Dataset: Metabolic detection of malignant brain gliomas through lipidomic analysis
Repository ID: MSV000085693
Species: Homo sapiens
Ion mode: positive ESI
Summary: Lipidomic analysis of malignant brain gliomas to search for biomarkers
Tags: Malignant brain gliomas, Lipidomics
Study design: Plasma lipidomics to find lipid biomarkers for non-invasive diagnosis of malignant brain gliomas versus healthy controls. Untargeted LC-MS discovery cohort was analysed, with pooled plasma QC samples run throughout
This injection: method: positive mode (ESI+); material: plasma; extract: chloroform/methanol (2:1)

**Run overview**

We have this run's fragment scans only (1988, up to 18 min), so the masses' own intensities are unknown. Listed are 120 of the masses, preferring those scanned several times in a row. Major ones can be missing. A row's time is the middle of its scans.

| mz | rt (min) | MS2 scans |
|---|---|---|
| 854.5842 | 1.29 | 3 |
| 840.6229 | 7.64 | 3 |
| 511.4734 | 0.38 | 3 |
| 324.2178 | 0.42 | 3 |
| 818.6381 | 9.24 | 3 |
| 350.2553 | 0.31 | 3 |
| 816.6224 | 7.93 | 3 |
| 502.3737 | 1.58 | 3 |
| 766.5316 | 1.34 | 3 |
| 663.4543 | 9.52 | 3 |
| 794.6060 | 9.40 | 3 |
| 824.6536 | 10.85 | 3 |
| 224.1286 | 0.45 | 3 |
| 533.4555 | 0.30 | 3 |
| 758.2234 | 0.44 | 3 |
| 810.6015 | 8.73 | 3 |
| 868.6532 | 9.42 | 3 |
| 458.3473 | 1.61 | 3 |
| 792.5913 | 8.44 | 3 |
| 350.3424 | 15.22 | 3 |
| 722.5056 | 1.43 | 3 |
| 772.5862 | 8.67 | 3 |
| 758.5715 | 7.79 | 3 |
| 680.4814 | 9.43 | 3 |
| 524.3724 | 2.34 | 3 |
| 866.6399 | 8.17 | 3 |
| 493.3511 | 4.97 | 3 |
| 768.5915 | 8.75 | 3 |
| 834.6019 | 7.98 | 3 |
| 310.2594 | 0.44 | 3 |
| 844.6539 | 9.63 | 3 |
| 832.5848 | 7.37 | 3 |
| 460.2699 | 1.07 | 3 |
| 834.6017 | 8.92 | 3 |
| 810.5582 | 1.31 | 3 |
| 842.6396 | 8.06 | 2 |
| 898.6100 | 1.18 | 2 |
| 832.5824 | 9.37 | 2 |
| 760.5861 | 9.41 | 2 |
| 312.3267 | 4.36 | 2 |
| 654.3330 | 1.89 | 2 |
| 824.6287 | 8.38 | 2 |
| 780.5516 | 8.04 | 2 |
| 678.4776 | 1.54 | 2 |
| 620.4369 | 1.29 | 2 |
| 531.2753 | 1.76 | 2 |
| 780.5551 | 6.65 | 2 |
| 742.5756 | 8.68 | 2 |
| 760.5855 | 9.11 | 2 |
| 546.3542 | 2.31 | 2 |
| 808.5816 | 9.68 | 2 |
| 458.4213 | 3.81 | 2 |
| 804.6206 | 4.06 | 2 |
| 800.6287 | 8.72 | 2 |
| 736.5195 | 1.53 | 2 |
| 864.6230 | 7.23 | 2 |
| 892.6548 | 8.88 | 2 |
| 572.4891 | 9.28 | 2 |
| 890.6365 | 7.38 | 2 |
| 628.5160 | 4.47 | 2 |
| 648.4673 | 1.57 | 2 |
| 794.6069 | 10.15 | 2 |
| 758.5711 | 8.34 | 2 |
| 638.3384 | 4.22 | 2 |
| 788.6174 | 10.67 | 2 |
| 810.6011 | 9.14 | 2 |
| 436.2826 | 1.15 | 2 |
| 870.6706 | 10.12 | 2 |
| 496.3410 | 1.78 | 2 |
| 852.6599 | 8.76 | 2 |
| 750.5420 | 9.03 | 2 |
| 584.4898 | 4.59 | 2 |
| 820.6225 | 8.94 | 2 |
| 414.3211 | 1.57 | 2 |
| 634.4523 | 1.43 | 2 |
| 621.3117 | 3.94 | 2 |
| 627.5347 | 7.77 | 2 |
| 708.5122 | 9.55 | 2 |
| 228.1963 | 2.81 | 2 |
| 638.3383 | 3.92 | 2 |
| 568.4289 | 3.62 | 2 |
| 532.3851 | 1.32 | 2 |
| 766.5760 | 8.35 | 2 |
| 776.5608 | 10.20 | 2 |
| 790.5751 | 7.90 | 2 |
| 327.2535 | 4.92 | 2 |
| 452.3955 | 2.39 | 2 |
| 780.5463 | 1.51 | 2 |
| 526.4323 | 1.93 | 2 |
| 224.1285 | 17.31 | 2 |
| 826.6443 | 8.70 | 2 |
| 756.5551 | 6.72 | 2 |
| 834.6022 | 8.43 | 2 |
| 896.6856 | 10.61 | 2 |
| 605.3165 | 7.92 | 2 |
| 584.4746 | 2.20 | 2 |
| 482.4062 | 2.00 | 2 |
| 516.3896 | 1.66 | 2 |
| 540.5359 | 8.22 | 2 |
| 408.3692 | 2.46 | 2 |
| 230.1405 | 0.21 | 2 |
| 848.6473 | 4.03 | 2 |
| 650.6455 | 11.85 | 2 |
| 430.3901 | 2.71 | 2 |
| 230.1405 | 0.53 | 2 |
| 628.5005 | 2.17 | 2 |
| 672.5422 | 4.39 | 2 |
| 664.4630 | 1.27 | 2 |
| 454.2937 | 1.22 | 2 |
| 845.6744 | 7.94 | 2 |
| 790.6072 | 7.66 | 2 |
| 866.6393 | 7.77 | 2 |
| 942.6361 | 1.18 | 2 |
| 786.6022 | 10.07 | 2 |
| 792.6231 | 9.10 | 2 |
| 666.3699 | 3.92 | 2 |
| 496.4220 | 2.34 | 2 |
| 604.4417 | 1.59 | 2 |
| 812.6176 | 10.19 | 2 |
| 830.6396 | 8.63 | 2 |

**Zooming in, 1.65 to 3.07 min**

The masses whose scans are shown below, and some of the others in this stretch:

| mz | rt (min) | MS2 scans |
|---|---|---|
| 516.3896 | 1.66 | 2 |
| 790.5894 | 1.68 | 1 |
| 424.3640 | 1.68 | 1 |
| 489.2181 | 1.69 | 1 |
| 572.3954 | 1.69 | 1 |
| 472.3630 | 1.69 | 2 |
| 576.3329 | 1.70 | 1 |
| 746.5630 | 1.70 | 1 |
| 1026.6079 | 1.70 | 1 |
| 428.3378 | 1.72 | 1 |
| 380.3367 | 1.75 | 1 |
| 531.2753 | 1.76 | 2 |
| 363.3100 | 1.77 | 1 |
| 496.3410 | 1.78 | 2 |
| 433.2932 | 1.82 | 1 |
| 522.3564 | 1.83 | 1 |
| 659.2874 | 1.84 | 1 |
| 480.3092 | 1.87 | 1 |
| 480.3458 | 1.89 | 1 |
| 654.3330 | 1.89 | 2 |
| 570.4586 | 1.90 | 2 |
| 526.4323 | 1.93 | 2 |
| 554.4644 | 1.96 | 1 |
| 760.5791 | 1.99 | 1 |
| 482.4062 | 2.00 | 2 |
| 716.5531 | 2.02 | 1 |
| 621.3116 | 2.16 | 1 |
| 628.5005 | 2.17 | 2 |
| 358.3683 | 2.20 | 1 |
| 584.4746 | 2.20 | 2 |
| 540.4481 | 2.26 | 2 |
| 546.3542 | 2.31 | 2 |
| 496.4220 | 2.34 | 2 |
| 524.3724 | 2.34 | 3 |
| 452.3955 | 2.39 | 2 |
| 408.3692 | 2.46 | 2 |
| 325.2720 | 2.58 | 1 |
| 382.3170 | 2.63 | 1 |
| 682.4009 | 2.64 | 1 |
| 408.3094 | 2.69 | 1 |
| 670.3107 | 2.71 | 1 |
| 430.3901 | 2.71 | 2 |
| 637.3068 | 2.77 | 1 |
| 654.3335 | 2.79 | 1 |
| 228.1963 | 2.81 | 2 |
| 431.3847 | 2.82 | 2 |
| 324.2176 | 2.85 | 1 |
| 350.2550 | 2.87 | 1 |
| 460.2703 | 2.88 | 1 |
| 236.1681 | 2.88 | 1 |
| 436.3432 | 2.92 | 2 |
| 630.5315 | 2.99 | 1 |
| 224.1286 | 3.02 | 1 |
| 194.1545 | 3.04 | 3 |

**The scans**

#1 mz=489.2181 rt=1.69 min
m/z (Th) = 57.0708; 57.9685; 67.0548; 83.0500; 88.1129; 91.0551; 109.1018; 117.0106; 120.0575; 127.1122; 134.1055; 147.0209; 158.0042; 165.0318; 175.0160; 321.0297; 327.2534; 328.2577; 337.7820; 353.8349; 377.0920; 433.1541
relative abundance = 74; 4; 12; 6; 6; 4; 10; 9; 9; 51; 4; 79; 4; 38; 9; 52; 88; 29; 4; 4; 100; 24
Low-mass fragments fit 127.1122 C8H15O+, 109.1018 C8H13+, 88.1129 C5H14N+, 83.0500 C5H7O+, 67.0548 C5H7+.

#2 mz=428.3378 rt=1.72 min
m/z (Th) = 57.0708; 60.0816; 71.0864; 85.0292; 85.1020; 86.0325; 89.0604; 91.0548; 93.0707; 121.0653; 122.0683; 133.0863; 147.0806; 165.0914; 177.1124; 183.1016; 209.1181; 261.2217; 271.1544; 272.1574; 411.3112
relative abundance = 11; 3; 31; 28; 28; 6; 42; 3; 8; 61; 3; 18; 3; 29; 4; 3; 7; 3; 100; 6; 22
Ion C24H46NO5+, likely [M+NH4]+ of C24H42O5; structure open. Estimated probability 1.00.
Peak assignments: m/z 411.3112 C24H43O5+ loss of NH3 | m/z 271.1544 C14H23O5+ loss of C10H23N | m/z 209.1181 C12H17O3+ | m/z 165.0914 C10H13O2+ | m/z 121.0653 C8H9O+ | m/z 93.0707 C7H9+ | m/z 85.1020 C6H13+ | m/z 85.0292 C4H5O2+ | m/z 71.0864 C5H11+ | m/z 57.0708 C4H9+

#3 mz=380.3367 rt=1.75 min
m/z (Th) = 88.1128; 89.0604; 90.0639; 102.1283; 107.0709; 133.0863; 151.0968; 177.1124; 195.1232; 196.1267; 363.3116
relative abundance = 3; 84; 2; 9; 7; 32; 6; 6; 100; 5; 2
Composition C20H46NO5+; not identified further. Estimated probability 0.99. Class: Organooxygen compounds.
Peak assignments: m/z 195.1232 C8H19O5+ loss of C12H27N | m/z 151.0968 C6H15O4+ | m/z 107.0709 C4H11O3+

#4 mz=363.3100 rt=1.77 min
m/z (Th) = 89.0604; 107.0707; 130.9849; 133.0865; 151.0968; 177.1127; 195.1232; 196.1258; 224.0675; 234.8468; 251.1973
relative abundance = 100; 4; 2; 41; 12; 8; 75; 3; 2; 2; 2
Tentatively 3,6,9,12-Tetraoxatetracosan-1-ol, CCCCCCCCCCCCOCCOCCOCCOCCO or a related isomer (C20H42O5, [M+H]+). Estimated probability 0.50. Class: Organooxygen compounds.
Peak assignments: m/z 195.1232 C8H19O5+ loss of C12H24 | m/z 151.0968 C6H15O4+

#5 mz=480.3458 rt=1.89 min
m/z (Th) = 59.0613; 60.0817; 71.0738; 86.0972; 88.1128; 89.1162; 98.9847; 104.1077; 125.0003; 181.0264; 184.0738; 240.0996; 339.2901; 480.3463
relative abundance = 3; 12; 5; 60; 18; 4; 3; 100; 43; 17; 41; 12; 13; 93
Composition C24H51NO6P+; not identified further. Estimated probability 1.00. Class: Glycerophospholipids.
Peak assignments: m/z 480.3463 precursor | m/z 339.2901 C21H39O3+ | m/z 184.0738 C5H15NO4P+ | m/z 181.0264 C5H10O5P+ | m/z 125.0003 C2H6O4P+ | m/z 104.1077 C5H14NO+ | m/z 88.1128 C5H14N+ | m/z 86.0972 C5H12N+ | m/z 60.0817 C3H10N+

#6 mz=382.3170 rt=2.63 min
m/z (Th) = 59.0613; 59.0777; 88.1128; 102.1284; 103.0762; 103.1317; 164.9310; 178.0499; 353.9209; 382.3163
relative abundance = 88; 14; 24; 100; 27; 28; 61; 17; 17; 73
Low-mass fragments fit 103.0762 C5H11O2+, 102.1284 C6H16N+, 88.1128 C5H14N+.

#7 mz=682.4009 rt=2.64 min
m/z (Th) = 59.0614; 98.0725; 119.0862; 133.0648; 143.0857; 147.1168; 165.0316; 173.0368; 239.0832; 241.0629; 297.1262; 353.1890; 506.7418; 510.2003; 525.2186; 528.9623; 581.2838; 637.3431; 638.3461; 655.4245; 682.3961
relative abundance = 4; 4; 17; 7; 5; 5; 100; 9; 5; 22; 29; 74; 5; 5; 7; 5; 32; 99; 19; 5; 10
Precursor loses C2H7N to 637.3431. Low-mass fragments fit 119.0862 C9H11+.

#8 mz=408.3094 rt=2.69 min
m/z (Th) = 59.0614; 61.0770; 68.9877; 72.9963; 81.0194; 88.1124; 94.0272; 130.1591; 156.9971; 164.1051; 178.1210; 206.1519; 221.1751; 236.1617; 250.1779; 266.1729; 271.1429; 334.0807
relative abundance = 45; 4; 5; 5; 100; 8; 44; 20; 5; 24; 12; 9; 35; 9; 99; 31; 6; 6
Low-mass fragments fit 130.1591 C8H20N+, 88.1124 C5H14N+.

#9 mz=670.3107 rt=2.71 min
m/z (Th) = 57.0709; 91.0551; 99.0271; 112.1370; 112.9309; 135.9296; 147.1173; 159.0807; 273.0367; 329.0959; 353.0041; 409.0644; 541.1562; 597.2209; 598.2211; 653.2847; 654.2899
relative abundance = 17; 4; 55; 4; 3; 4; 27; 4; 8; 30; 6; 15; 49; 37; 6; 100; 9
Precursor loses NH3 to 653.2847. Low-mass fragments fit 147.1173 C11H15+.

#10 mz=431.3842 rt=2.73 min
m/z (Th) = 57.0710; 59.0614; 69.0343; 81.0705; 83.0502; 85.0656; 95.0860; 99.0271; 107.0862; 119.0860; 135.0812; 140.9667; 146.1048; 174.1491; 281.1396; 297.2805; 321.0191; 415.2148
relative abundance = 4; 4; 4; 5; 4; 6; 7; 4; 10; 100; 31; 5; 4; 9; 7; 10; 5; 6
Low-mass fragments fit 135.0812 C9H11O+, 119.0860 C9H11+, 107.0862 C8H11+, 95.0860 C7H11+, 85.0656 C5H9O+. Tentative formulas, best first: C24H51N2O4+ 0.49.

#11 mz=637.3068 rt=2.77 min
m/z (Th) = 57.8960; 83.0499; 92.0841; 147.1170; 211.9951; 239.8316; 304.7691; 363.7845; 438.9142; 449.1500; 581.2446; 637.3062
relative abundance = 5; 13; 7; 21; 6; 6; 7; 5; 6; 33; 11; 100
Ion C33H51O8P2+, likely [M+H]+ of C33H50O8P2; structure open. This scan alone may not settle the call. Estimated probability 0.71.
Ranked candidates for C33H50O8P2 [M+H]+: CC(C)(C)c1ccc(OP2(=O)OCC3(CO2)COP(=O)(Oc2ccc(C(C)(C)C)cc2C(C)(C)C)OC3)c(C(C)(C)C)c1: 0.27 | other: 0.73
Peak assignments: m/z 637.3062 precursor | m/z 581.2446 C29H43O8P2+ loss of C4H8 | m/z 449.1500 C19H31O8P2+ loss of C14H20 | m/z 147.1170 C11H15+ | m/z 83.0499 C5H7O+

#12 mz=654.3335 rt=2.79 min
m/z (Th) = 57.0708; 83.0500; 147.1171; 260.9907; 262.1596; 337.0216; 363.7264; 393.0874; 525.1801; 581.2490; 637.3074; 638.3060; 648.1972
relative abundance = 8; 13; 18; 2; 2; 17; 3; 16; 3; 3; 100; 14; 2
Appears at about the same time as scan 11, and the two masses fit one molecule, C33H50O8P2, as [M+H]+ there and [M+NH4]+ here. [M+NH4]+ of C33H50O8P2; best candidate, uncertain: CC(C)(C)c1ccc(OP2(=O)OCC3(CO2)COP(=O)(Oc2ccc(C(C)(C)C)cc2C(C)(C)C)OC3)c(C(C)(C)C)c1. Estimated probability 0.63.
Ranked candidates for C33H50O8P2 [M+NH4]+: CC(C)(C)c1ccc(OP2(=O)OCC3(CO2)COP(=O)(Oc2ccc(C(C)(C)C)cc2C(C)(C)C)OC3)c(C(C)(C)C)c1: 0.63 | other: 0.37
Peak assignments: m/z 638.3060 C32H50NO8P2+ loss of CH4 | m/z 637.3074 C33H51O8P2+ loss of NH3 | m/z 393.0874 C15H23O8P2+ | m/z 147.1171 C11H15+ | m/z 83.0500 C5H7O+ | m/z 57.0708 C4H9+

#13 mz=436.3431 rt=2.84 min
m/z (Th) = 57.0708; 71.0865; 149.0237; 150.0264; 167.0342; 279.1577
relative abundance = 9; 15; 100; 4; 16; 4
Ion C26H46NO4+, likely [M+NH4]+ of C26H42O4; structure open. Estimated probability 0.93. Class: Benzene and substituted derivatives.
Ranked candidates for C26H42O4 [M+NH4]+: Dinonyl phthalate, CCCCCCCCCOC(=O)c1ccccc1C(=O)OCCCCCCCCC: 0.11 | Octyl decyl phthalate, CCCCCCCCCCOC(=O)c1ccccc1C(=O)OCCCCCCCC: 0.05 | 1-O-heptyl 2-O-undecyl benzene-1,2-dicarboxylate, CCCCCCCCCCCOC(=O)c1ccccc1C(=O)OCCCCCCC: 0.04 | bis(2-ethylheptyl) benzene-1,2-dicarboxylate, CCCCCC(CC)COC(=O)c1ccccc1C(=O)OCC(CC)CCCCC: 0.03 | other: 0.77
Peak assignments: m/z 167.0342 C8H7O4+ | m/z 149.0237 C8H5O3+ | m/z 71.0865 C5H11+ | m/z 57.0708 C4H9+

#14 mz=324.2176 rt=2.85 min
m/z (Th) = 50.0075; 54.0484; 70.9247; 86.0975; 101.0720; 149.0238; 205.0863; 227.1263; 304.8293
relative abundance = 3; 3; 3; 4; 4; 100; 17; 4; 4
Ion C18H30NO4+, likely [M+NH4]+ of C18H26O4; structure open. Estimated probability 0.70. Class: Benzene and substituted derivatives.
Peak assignments: m/z 149.0238 C8H5O3+

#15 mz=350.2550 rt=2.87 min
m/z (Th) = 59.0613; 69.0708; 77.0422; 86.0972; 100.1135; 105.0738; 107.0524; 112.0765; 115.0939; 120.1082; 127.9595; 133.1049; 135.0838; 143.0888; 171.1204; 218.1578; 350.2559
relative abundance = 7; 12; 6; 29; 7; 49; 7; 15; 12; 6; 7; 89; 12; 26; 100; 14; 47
Low-mass fragments fit 112.0765 C6H10NO+, 86.0972 C5H12N+, 69.0708 C5H9+. Possible markers: 86.0972 (leucine or isoleucine immonium).

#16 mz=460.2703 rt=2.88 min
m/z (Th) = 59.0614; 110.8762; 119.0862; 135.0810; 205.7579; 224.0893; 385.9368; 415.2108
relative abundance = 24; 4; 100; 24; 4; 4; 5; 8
Low-mass fragments fit 135.0810 C9H11O+, 119.0862 C9H11+. Tentative formulas, best first: C26H38NO6+ 0.29.

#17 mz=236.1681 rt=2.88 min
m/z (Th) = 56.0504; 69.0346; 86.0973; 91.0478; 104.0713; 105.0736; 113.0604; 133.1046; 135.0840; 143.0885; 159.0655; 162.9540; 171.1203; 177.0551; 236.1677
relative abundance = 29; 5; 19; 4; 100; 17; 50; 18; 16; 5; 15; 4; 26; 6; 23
Tentative formulas, best first: C11H26NO2S+ 0.72. If right, neutral C11H25NO2S, [M+H]+. If C11H26NO2S+: fragment formulas: 171.1203 C10H19S+, 135.0840 C6H15OS+, 133.1046 C7H17S+, 113.0604 C6H9O2+, 104.0713 C4H10NO2+, 86.0973 C5H12N+, 69.0346 C4H5O+, 56.0504 C3H6N+.

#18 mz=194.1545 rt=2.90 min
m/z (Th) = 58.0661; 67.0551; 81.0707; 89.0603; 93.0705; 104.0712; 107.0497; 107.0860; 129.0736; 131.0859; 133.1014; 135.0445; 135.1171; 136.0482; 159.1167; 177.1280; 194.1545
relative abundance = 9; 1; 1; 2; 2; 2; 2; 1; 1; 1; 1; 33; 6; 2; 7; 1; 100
Ion C12H20NO+, likely [M+H]+ of C12H19NO; structure open.

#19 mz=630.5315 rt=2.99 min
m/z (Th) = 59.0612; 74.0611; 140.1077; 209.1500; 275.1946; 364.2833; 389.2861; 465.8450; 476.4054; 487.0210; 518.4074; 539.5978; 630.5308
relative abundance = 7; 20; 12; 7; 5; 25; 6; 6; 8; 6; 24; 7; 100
Low-mass fragments fit 140.1077 C8H14NO+, 59.0612 C2H7N2+.

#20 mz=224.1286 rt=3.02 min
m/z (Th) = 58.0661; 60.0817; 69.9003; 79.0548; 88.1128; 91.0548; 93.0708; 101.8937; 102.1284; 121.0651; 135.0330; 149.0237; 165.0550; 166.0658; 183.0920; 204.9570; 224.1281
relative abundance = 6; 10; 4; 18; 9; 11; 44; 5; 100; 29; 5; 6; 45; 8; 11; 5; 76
Composition C12H18NO3+; not identified further. Estimated probability 1.00.
Peak assignments: m/z 224.1281 precursor | m/z 165.0550 C9H9O3+ loss of C3H9N | m/z 121.0651 C8H9O+ loss of C4H9NO2 | m/z 93.0708 C7H9+ loss of C5H9NO3 | m/z 91.0548 C7H7+ loss of C5H11NO3 | m/z 88.1128 C5H14N+ loss of C7H4O3 | m/z 79.0548 C6H7+ loss of C6H11NO3 | m/z 60.0817 C3H10N+ loss of C9H8O3 | m/z 58.0661 C3H8N+ loss of C9H10O3

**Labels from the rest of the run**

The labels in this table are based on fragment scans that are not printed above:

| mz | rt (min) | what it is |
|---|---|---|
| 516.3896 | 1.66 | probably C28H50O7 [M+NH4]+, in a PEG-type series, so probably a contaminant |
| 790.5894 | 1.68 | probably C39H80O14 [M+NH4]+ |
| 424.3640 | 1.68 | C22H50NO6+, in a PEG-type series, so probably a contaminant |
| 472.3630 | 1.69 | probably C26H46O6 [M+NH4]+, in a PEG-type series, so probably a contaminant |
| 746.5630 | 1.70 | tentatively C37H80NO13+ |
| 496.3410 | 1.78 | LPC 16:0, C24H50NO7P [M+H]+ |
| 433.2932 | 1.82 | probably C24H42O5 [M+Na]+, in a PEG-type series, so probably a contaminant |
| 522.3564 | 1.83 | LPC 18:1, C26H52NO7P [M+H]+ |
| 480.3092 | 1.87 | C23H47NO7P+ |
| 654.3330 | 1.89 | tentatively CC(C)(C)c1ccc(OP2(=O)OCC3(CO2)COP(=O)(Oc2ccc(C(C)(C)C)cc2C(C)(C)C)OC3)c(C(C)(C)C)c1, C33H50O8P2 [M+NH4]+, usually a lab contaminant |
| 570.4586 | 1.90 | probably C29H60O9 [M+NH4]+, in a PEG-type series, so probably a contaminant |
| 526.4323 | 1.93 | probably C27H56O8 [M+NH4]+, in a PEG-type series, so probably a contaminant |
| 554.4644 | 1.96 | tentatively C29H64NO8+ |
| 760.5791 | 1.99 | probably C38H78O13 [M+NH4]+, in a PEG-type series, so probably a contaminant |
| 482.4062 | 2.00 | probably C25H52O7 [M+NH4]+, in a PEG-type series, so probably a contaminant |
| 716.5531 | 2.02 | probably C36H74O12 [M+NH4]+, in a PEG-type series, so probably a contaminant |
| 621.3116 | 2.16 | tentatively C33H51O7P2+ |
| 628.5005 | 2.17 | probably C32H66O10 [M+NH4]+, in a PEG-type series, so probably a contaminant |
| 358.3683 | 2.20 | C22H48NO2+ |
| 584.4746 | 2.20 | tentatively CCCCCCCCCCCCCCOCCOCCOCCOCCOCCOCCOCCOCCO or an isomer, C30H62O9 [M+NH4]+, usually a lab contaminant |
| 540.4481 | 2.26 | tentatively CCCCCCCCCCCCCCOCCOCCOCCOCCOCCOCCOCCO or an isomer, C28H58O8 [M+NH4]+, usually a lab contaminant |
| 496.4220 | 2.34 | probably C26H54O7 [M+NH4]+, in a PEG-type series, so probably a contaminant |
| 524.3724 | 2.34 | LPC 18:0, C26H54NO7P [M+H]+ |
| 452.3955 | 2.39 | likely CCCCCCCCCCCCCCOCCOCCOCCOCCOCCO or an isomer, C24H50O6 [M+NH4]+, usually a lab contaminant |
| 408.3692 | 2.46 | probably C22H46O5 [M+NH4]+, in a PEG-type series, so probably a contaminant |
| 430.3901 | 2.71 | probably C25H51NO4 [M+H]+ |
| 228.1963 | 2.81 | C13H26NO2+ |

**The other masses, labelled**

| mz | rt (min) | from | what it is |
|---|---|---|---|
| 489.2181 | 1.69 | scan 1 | unknown |
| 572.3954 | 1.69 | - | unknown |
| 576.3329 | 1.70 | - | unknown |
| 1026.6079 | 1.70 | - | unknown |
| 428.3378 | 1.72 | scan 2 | probably C24H42O5 [M+NH4]+, in a PEG-type series, so probably a contaminant |
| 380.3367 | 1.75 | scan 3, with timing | probably [M+NH4]+ of the molecule that gives 363.3100 (tentatively 3,6,9,12-Tetraoxatetracosan-1-ol or an isomer), usually a lab contaminant |
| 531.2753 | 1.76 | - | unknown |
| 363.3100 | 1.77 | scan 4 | tentatively 3,6,9,12-Tetraoxatetracosan-1-ol or an isomer, C20H42O5 [M+H]+, usually a lab contaminant |
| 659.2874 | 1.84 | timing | probably [M+Na]+ of the molecule that gives 654.3330 (C33H50O8P2), usually a lab contaminant |
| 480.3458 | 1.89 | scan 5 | C24H51NO6P+ |
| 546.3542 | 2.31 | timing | probably [M+Na]+ of the molecule that gives 524.3724 (LPC 18:0) |
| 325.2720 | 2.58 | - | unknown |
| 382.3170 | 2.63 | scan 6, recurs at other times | unknown (perhaps background, or a peak's tail) |
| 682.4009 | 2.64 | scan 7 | unknown |
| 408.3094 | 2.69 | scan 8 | unknown |
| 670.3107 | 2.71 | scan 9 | unknown |
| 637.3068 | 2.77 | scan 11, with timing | probably [M+H]+ of the molecule that gives 654.3335 (C33H50O8P2), usually a lab contaminant |
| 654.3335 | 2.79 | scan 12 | tentatively CC(C)(C)c1ccc(OP2(=O)OCC3(CO2)COP(=O)(Oc2ccc(C(C)(C)C)cc2C(C)(C)C)OC3)c(C(C)(C)C)c1, C33H50O8P2 [M+NH4]+, usually a lab contaminant |
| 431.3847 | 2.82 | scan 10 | unknown |
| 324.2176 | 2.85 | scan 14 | probably C18H26O4 [M+NH4]+ |
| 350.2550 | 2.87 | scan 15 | unknown |
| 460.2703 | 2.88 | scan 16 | unknown |
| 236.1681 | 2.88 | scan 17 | unknown |
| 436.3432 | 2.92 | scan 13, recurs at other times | probably C26H42O4 [M+NH4]+ (perhaps background, or a peak's tail) |
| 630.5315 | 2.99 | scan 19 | unknown |
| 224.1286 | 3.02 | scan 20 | C12H18NO3+ |
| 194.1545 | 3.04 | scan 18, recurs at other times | probably C12H19NO [M+H]+ (perhaps background, or a peak's tail) |

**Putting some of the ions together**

- At 1.77 min, 2 masses probably come from one molecule, tentatively 3,6,9,12-Tetraoxatetracosan-1-ol or an isomer (C20H42O5), usually a lab contaminant: 363.3100 [M+H]+ and 380.3367 [M+NH4]+.
- At 1.89 min, 2 masses probably come from one molecule, tentatively CC(C)(C)c1ccc(OP2(=O)OCC3(CO2)COP(=O)(Oc2ccc(C(C)(C)C)cc2C(C)(C)C)OC3)c(C(C)(C)C)c1 (C33H50O8P2), usually a lab contaminant: 654.3330 [M+NH4]+ and 659.2874 [M+Na]+.
- At 2.34 min, 2 masses probably come from one molecule, LPC 18:0 (C26H54NO7P): 524.3724 [M+H]+ and 546.3542 [M+Na]+.
- At 2.79 min, 2 masses probably come from one molecule, tentatively CC(C)(C)c1ccc(OP2(=O)OCC3(CO2)COP(=O)(Oc2ccc(C(C)(C)C)cc2C(C)(C)C)OC3)c(C(C)(C)C)c1 (C33H50O8P2), usually a lab contaminant: 654.3335 [M+NH4]+ and 637.3068 [M+H]+.